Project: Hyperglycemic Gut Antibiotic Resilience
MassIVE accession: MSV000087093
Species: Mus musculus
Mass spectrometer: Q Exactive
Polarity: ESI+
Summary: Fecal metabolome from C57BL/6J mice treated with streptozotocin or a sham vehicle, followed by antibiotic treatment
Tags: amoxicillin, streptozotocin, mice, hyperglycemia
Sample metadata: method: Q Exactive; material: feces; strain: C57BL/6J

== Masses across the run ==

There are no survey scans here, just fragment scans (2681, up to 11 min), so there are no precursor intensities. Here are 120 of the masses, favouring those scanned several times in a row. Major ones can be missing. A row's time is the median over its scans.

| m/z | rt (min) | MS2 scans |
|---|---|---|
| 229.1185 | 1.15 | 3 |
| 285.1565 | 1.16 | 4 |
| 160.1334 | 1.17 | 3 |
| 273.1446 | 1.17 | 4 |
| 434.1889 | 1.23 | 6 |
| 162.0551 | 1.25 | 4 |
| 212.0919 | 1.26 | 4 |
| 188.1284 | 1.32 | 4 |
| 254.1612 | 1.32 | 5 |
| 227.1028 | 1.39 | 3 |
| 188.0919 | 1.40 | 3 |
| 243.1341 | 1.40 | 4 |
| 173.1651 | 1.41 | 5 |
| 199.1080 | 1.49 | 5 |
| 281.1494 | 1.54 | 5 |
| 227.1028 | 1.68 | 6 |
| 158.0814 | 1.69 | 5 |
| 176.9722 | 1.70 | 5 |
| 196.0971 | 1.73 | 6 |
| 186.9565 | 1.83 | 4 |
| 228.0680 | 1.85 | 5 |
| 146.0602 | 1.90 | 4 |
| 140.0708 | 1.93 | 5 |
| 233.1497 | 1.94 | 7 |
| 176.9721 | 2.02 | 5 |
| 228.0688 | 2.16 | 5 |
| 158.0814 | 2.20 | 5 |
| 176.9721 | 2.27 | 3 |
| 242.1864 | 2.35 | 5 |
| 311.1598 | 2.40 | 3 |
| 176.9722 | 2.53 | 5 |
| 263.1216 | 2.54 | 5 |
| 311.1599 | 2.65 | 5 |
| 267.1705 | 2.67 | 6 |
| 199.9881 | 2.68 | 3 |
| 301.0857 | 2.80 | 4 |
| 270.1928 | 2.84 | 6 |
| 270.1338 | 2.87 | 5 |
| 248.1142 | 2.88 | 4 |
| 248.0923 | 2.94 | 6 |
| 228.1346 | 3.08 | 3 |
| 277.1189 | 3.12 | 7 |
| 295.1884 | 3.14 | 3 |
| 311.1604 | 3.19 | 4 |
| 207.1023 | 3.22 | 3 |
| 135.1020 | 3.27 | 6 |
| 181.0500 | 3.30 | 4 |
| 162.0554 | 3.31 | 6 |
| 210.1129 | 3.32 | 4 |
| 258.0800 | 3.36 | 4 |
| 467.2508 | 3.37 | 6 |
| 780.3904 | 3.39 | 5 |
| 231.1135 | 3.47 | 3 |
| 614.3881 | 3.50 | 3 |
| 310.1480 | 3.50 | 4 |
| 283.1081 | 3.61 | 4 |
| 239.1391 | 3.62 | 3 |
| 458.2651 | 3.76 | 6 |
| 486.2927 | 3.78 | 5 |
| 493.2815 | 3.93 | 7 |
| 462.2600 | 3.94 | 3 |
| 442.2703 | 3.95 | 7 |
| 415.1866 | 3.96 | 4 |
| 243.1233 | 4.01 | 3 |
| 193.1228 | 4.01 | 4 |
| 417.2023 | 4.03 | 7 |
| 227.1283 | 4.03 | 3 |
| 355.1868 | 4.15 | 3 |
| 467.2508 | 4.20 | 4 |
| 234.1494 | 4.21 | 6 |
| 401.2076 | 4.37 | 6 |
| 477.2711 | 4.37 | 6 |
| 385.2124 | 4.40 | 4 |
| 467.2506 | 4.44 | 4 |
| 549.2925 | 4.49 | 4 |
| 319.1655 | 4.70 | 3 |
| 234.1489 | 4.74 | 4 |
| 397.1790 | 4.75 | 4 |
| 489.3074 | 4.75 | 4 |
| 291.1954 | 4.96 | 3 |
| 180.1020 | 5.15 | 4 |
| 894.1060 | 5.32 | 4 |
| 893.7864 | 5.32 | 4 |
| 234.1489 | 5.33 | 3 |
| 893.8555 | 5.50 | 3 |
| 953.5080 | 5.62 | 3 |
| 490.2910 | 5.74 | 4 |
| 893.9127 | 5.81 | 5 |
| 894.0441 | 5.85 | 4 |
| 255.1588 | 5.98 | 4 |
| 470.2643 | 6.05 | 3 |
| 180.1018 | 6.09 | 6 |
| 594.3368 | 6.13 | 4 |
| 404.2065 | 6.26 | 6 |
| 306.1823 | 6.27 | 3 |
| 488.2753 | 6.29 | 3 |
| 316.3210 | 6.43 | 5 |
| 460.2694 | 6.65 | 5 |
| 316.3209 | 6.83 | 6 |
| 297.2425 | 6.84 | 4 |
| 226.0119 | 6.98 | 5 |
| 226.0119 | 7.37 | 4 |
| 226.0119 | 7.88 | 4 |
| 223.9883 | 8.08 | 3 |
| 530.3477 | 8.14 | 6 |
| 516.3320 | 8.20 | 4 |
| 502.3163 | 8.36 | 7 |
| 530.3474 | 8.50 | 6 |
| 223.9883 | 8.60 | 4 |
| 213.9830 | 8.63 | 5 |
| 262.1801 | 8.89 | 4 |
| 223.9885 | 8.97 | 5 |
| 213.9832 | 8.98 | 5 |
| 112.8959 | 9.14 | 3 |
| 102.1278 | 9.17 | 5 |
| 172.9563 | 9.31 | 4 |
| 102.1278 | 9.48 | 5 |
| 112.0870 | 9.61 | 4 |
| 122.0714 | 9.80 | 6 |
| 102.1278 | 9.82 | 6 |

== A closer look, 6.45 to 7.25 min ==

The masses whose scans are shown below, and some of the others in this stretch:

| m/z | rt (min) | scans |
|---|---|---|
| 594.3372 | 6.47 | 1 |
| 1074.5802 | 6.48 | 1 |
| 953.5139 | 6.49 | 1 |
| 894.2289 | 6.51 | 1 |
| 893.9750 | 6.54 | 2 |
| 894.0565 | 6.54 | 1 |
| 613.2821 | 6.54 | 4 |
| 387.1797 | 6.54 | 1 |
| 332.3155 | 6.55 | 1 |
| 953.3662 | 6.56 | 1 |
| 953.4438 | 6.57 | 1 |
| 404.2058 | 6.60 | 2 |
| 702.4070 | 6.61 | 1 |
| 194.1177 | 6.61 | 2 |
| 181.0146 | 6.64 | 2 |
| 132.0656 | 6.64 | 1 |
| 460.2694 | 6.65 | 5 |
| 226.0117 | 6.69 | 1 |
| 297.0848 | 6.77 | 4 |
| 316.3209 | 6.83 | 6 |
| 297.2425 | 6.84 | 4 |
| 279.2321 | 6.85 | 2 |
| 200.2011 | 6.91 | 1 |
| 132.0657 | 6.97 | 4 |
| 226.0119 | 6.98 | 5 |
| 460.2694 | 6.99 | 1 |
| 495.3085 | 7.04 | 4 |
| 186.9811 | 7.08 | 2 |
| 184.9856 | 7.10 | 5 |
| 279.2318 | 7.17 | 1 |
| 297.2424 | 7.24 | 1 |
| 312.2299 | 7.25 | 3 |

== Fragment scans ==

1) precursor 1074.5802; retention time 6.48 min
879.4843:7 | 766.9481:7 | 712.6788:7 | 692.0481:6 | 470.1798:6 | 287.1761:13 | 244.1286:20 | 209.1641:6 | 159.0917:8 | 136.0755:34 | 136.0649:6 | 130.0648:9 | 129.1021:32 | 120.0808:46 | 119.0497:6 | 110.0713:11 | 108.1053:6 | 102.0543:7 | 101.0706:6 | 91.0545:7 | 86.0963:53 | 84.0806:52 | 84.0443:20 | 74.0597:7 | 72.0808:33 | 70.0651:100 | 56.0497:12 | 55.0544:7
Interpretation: Ion formula probably C54H92NO16S2+. Another ion of the same compound would help confirm this.
Assigned peaks:
  m/z 244.1286 C16H20S+•
  m/z 136.0755 C8H10NO+
  m/z 130.0648 C9H8N+
  m/z 120.0808 C8H10N+
  m/z 119.0497 C8H7O+
  m/z 102.0543 C4H8NO2+
  m/z 91.0545 C7H7+
  m/z 86.0963 C5H12N+
  m/z 84.0806 C5H10N+
  m/z 84.0443 C4H6NO+
  m/z 74.0597 C3H8NO+
  m/z 72.0808 C4H10N+
  m/z 70.0651 C4H8N+
  m/z 56.0497 C3H6N+
  m/z 55.0544 C4H7+

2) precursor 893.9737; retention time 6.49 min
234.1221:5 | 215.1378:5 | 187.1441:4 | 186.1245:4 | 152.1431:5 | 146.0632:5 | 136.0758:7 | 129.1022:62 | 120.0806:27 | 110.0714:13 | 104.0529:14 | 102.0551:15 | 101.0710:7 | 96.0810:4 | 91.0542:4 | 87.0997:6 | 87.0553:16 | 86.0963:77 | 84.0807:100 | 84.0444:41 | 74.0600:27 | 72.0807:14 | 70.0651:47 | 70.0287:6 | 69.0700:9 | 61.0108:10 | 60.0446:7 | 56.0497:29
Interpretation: Small ions: 136.0758 C8H10NO+, 129.1022 C6H13N2O+, 120.0806 C8H10N+, 102.0551 C4H8NO2+, 101.0710 C4H9N2O+, 87.0553 C3H7N2O+, 86.0963 C5H12N+, 84.0807 C5H10N+, 84.0444 C4H6NO+, 74.0600 C3H8NO+, 72.0807 C4H10N+, 70.0651 C4H8N+, 70.0287 C3H4NO+, 69.0700 C5H9+, 60.0446 C2H6NO+, 56.0497 C3H6N+. Often a marker: 120.0806 (phenylalanine immonium), 86.0963 (leucine or isoleucine immonium), 84.0807 (lysine or pipecolate immonium); isomers are possible. No formula scored well. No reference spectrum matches.

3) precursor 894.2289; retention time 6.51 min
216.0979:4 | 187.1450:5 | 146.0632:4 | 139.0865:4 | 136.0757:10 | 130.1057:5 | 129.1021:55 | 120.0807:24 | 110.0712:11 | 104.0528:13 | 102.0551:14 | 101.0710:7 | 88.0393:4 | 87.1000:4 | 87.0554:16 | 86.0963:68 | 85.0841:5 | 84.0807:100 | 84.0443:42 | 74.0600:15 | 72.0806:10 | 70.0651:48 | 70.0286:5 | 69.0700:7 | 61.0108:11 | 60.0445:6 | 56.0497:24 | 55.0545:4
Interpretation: Small ions: 136.0757 C8H10NO+, 129.1021 C6H13N2O+, 120.0807 C8H10N+, 110.0712 C5H8N3+, 102.0551 C4H8NO2+, 101.0710 C4H9N2O+, 87.0554 C3H7N2O+, 86.0963 C5H12N+, 84.0807 C5H10N+, 84.0443 C4H6NO+, 74.0600 C3H8NO+, 72.0806 C4H10N+, 70.0651 C4H8N+, 70.0286 C3H4NO+, 69.0700 C5H9+, 60.0445 C2H6NO+, 56.0497 C3H6N+. Often a marker: 120.0807 (phenylalanine immonium), 86.0963 (leucine or isoleucine immonium), 84.0807 (lysine or pipecolate immonium); isomers are possible. No formula scored well. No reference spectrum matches.

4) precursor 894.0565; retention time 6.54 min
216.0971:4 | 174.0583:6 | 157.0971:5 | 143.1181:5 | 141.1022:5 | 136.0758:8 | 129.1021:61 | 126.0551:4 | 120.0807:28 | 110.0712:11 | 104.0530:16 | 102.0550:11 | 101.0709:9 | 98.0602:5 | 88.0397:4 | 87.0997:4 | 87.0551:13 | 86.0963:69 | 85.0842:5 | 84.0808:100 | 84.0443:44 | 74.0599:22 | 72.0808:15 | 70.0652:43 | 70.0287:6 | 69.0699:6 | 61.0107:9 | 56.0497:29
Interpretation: Small ions: 141.1022 C7H13N2O+, 136.0758 C8H10NO+, 129.1021 C6H13N2O+, 120.0807 C8H10N+, 110.0712 C5H8N3+, 102.0550 C4H8NO2+, 101.0709 C4H9N2O+, 87.0551 C3H7N2O+, 86.0963 C5H12N+, 84.0808 C5H10N+, 84.0443 C4H6NO+, 74.0599 C3H8NO+, 72.0808 C4H10N+, 70.0652 C4H8N+, 70.0287 C3H4NO+, 69.0699 C5H9+, 56.0497 C3H6N+. Often a marker: 120.0807 (phenylalanine immonium), 86.0963 (leucine or isoleucine immonium), 84.0808 (lysine or pipecolate immonium); isomers are possible. No formula scored well. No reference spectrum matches.

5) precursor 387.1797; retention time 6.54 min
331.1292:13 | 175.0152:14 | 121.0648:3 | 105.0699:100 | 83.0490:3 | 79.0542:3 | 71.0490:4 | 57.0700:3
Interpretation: Ion formula probably C22H27O6+.
Assigned peaks:
  m/z 105.0699 C8H9+
Chance of each structure for C22H26O6 [M+H]+:
  49% Cc1ccc(C2OC3COC(c4ccc(C)cc4)OC3C(C(O)CO)O2)cc1
  51% not listed

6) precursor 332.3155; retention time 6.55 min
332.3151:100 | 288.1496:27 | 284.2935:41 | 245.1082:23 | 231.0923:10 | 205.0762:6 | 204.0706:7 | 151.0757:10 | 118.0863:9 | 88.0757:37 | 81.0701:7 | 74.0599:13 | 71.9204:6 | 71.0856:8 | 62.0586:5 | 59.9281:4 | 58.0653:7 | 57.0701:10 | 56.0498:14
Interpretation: The ion is C19H42NO3+. A better scan would help confirm this.
Assigned peaks:
  m/z 332.3151 precursor
  m/z 284.2935 C18H38NO+ loss of CH4O2
  m/z 118.0863 C5H12NO2+
  m/z 88.0757 C4H10NO+
  m/z 81.0701 C6H9+
  m/z 74.0599 C3H8NO+
  m/z 71.0856 C5H11+
  m/z 58.0653 C3H8N+
  m/z 57.0701 C4H9+
  m/z 56.0498 C3H6N+
Chance of each structure for C19H42NO3 [M]+:
  11% CCCCCCCCCCCCCCC[N+](O)(CCO)CCO (in silico)
  89% not listed

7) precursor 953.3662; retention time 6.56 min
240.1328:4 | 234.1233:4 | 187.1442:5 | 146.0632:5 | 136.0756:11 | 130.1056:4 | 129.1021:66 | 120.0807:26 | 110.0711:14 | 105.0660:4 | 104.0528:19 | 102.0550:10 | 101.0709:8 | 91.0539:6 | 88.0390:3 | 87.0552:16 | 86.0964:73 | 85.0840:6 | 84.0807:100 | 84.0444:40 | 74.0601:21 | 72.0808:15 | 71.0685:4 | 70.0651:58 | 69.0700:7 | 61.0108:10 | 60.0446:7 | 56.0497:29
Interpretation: Small ions: 136.0756 C8H10NO+, 129.1021 C6H13N2O+, 120.0807 C8H10N+, 110.0711 C5H8N3+, 102.0550 C4H8NO2+, 101.0709 C4H9N2O+, 91.0539 C7H7+, 87.0552 C3H7N2O+, 86.0964 C5H12N+, 84.0807 C5H10N+, 84.0444 C4H6NO+, 74.0601 C3H8NO+, 72.0808 C4H10N+, 70.0651 C4H8N+, 69.0700 C5H9+, 60.0446 C2H6NO+, 56.0497 C3H6N+. Often a marker: 120.0807 (phenylalanine immonium), 86.0964 (leucine or isoleucine immonium), 84.0807 (lysine or pipecolate immonium); isomers are possible. No formula scored well. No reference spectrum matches.

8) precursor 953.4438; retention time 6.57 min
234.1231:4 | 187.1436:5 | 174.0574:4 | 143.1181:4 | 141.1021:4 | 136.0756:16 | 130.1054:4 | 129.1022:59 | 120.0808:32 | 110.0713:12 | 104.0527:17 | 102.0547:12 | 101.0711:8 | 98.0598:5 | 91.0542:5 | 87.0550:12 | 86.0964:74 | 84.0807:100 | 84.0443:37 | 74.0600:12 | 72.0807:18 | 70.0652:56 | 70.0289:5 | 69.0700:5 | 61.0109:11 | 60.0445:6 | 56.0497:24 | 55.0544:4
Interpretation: Small ions: 136.0756 C8H10NO+, 129.1022 C6H13N2O+, 120.0808 C8H10N+, 110.0713 C5H8N3+, 102.0547 C4H8NO2+, 101.0711 C4H9N2O+, 87.0550 C3H7N2O+, 86.0964 C5H12N+, 84.0807 C5H10N+, 84.0443 C4H6NO+, 74.0600 C3H8NO+, 72.0807 C4H10N+, 70.0652 C4H8N+, 70.0289 C3H4NO+, 69.0700 C5H9+, 60.0445 C2H6NO+, 56.0497 C3H6N+. Often a marker: 136.0756 (tyrosine immonium), 120.0808 (phenylalanine immonium), 86.0964 (leucine or isoleucine immonium); isomers are possible. No formula scored well. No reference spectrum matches.

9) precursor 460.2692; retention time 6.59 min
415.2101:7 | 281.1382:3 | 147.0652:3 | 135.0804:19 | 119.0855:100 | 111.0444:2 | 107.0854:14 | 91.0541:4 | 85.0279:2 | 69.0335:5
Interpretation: Ion formula probably C26H38NO6+. A better scan would help confirm this.
Assigned peaks:
  m/z 415.2101 C24H31O6+ loss of C2H7N
  m/z 135.0804 C9H11O+
  m/z 119.0855 C9H11+
  m/z 107.0854 C8H11+
  m/z 69.0335 C4H5O+

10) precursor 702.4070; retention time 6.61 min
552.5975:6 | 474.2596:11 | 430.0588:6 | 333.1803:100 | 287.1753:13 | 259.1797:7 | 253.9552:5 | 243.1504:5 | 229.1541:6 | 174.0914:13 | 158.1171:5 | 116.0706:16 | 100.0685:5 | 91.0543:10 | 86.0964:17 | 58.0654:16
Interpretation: Likely formula C36H55N5O9 ([M+H]+, ion C36H56N5O9+). Likely class: Carboxylic acids and derivatives.
Assigned peaks:
  m/z 474.2596 C25H36N3O6+
  m/z 333.1803 C18H25N2O4+
  m/z 287.1753 C17H23N2O2+
  m/z 259.1797 C16H23N2O+
  m/z 229.1541 C11H21N2O3+
  m/z 174.0914 C11H12NO+
  m/z 158.1171 C8H16NO2+
  m/z 116.0706 C5H10NO2+
  m/z 91.0543 C7H7+
  m/z 86.0964 C5H12N+
  m/z 58.0654 C3H8N+

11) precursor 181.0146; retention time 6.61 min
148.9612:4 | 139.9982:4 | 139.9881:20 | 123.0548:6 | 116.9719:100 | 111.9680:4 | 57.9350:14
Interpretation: Likely inorganic or metal-containing ion.

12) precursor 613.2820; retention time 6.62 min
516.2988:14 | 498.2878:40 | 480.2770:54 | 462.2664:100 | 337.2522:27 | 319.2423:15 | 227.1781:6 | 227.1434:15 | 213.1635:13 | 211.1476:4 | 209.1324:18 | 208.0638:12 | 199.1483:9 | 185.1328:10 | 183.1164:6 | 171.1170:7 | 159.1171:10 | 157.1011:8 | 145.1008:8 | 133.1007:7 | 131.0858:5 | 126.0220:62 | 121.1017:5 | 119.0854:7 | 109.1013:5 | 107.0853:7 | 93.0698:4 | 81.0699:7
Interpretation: [M+NH4]+ of C26H45NO10S2; a weak lead is 3-Sulfocholyltaurine, CC(CCC(=O)NCCS(=O)(=O)O)C1CCC2C3C(O)CC4CC(OS(=O)(=O)O)CCC4(C)C3CC(O)C12C or something close to it.
Assigned peaks:
  m/z 516.2988 C26H46NO7S+ loss of H3NO3S
  m/z 227.1434 C16H19O+
  m/z 213.1635 C16H21+
  m/z 211.1476 C16H19+
  m/z 208.0638 C7H14NO4S+
  m/z 199.1483 C15H19+
  m/z 185.1328 C14H17+
  m/z 183.1164 C14H15+
  m/z 171.1170 C13H15+
  m/z 159.1171 C12H15+
  m/z 157.1011 C12H13+
  m/z 145.1008 C11H13+
  m/z 133.1007 C10H13+
  m/z 131.0858 C10H11+
  m/z 126.0220 C2H8NO3S+
  m/z 121.1017 C9H13+
  m/z 119.0854 C9H11+
  m/z 109.1013 C8H13+
  m/z 107.0853 C8H11+
  m/z 93.0698 C7H9+
  m/z 81.0699 C6H9+
Chance of each structure for C26H45NO10S2 [M+NH4]+:
  26% 3-Sulfocholyltaurine, CC(CCC(=O)NCCS(=O)(=O)O)C1CCC2C3C(O)CC4CC(OS(=O)(=O)O)CCC4(C)C3CC(O)C12C
  16% CC(CCC(=O)NCCS(=O)(=O)O)C1CCC2C3C(OS(=O)(=O)O)CC4CC(O)CCC4(C)C3CC(O)C12C
  58% not listed

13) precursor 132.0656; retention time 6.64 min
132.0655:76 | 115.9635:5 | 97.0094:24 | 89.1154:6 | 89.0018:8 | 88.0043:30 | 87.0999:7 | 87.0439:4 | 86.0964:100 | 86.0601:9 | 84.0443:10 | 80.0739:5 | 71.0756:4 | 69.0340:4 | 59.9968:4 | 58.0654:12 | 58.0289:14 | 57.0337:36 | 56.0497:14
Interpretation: The ion is C5H10NO3+.

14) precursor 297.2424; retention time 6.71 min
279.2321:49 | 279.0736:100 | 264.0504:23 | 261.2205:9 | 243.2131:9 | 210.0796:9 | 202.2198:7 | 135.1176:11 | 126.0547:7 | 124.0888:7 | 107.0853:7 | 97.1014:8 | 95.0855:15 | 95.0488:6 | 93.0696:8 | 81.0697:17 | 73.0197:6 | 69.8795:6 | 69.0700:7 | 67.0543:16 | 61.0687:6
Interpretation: The ion is C18H33O3+.

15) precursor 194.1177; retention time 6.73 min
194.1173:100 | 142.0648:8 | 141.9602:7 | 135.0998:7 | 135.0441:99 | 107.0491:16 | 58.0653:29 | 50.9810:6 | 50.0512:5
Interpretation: [M]+ of C11H16NO2; best candidate, uncertain: (4-carboxyphenyl)methyl-trimethylazanium, C[N+](C)(C)Cc1ccc(C(=O)O)cc1.
Assigned peaks:
  m/z 194.1173 precursor
  m/z 142.0648 C10H8N+
  m/z 135.0441 C8H7O2+ loss of C3H9N
  m/z 107.0491 C7H7O+ loss of C4H9NO
  m/z 58.0653 C3H8N+
Chance of each structure for C11H16NO2 [M]+:
  56% (4-carboxyphenyl)methyl-trimethylazanium, C[N+](C)(C)Cc1ccc(C(=O)O)cc1
  6% (3-carboxyphenyl)methyl-trimethylazanium, C[N+](C)(C)Cc1cccc(C(=O)O)c1
  38% not listed

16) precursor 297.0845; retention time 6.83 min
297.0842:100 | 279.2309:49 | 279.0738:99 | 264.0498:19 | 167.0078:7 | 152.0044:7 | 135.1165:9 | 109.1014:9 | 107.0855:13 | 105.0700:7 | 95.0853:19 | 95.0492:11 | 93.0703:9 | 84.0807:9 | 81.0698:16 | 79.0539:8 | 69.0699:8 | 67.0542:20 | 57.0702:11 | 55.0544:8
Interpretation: [M+H]+ of C14H11F3N2O2; best candidate, uncertain: Flunixin, Cc1c(Nc2ncccc2C(=O)O)cccc1C(F)(F)F. Likely class: Benzene and substituted derivatives.
Assigned peaks:
  m/z 297.0842 precursor
  m/z 279.0738 C14H10F3N2O+ loss of H2O
  m/z 264.0498 C13H7F3N2O+•
  m/z 107.0855 C8H11+
  m/z 105.0700 C8H9+
  m/z 95.0853 C7H11+
  m/z 95.0492 C6H7O+
  m/z 84.0807 C5H10N+
  m/z 81.0698 C6H9+
  m/z 79.0539 C6H7+
  m/z 69.0699 C5H9+
  m/z 67.0542 C5H7+
  m/z 57.0702 C4H9+
  m/z 55.0544 C4H7+
Chance of each structure for C14H11F3N2O2 [M+H]+:
  59% Flunixin, Cc1c(Nc2ncccc2C(=O)O)cccc1C(F)(F)F
  4% Cc1ccc(C(F)(F)F)cc1Nc1ncccc1C(=O)O
  37% not listed

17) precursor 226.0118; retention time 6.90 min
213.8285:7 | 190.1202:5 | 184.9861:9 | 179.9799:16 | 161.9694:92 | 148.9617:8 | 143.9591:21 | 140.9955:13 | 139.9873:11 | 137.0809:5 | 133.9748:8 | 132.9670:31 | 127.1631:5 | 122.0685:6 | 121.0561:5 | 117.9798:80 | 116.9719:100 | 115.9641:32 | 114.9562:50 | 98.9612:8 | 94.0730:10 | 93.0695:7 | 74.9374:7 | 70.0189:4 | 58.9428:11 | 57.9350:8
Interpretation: Likely inorganic or metal-containing ion.

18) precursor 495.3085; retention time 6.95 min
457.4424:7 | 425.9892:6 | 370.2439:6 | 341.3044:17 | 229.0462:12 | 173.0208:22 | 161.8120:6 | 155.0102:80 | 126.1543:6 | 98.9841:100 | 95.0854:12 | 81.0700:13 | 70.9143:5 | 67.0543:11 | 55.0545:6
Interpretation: Likely formula C24H47O8P ([M+H]+, ion C24H48O8P+). Likely class: Glycerophospholipids.
Assigned peaks:
  m/z 341.3044 C21H41O3+
  m/z 229.0462 C6H14O7P+
  m/z 173.0208 C3H10O6P+
  m/z 155.0102 C3H8O5P+
  m/z 98.9841 H4O4P+
  m/z 95.0854 C7H11+
  m/z 81.0700 C6H9+
  m/z 67.0543 C5H7+
  m/z 55.0545 C4H7+

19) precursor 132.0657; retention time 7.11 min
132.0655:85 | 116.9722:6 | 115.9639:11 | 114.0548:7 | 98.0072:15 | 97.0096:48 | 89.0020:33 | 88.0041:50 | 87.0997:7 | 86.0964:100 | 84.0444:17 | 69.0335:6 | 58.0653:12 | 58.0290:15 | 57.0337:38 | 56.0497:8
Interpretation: The ion is C5H10NO3+.

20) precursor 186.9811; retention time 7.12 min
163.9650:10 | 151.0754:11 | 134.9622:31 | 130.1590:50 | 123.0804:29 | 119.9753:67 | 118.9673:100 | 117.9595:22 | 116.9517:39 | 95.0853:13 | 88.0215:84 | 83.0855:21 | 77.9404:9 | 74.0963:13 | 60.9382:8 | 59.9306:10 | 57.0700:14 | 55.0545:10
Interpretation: Likely inorganic or metal-containing ion.

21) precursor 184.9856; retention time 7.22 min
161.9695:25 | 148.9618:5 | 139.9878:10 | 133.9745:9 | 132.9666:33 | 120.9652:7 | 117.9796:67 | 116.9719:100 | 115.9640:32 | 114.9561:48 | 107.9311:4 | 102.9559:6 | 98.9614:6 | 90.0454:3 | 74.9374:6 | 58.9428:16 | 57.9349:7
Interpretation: Likely inorganic or metal-containing ion.

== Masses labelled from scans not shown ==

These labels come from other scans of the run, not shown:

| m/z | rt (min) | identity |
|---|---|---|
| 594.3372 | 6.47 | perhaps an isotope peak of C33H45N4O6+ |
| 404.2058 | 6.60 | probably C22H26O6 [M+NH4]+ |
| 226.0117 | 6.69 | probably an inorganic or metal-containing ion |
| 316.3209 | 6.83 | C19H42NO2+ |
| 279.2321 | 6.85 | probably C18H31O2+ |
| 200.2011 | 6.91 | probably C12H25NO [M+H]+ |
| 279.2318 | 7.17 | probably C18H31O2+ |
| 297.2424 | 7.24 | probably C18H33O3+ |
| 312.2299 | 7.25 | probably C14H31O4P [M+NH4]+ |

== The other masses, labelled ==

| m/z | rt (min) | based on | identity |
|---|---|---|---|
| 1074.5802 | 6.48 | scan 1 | tentatively C54H92NO16S2+ |
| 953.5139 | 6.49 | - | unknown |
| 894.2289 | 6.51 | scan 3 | unknown |
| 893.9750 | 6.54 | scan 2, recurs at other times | unknown (perhaps background, or a peak's tail) |
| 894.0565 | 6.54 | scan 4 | unknown |
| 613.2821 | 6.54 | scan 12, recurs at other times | tentatively 3-Sulfocholyltaurine or an isomer, C26H45NO10S2 [M+NH4]+ (perhaps background, or a peak's tail) |
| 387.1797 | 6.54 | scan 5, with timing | probably [M+H]+ of the molecule that gives 404.2058 (C22H26O6) |
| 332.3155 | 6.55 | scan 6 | probably C19H42NO3+ |
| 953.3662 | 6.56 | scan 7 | unknown |
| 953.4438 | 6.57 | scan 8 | unknown |
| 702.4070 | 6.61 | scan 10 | probably C36H55N5O9 [M+H]+ |
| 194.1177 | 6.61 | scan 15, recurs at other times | tentatively (4-carboxyphenyl)methyl-trimethylazanium, C11H16NO2 [M]+, usually a lab contaminant (perhaps background, or a peak's tail) |
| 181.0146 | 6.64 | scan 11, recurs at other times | probably an inorganic or metal-containing ion (perhaps background, or a peak's tail) |
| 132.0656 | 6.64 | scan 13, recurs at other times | probably C5H10NO3+ (perhaps background, or a peak's tail) |
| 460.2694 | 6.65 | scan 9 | tentatively C26H38NO6+ |
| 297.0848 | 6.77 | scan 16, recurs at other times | tentatively Flunixin, C14H11F3N2O2 [M+H]+ (perhaps background, or a peak's tail) |
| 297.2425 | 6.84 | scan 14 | probably C18H33O3+ |
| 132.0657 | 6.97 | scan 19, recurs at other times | probably C5H10NO3+ (perhaps background, or a peak's tail) |
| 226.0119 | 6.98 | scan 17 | probably an inorganic or metal-containing ion |
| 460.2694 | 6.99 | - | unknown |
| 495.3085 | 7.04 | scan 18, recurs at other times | probably C24H47O8P [M+H]+ (perhaps background, or a peak's tail) |
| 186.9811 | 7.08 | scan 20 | probably an inorganic or metal-containing ion |
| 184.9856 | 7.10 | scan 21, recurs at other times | probably an inorganic or metal-containing ion (perhaps background, or a peak's tail) |

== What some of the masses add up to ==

- At 6.60 min, 2 masses probably come from one molecule, C22H26O6: 404.2058 [M+NH4]+ and 387.1797 [M+H]+.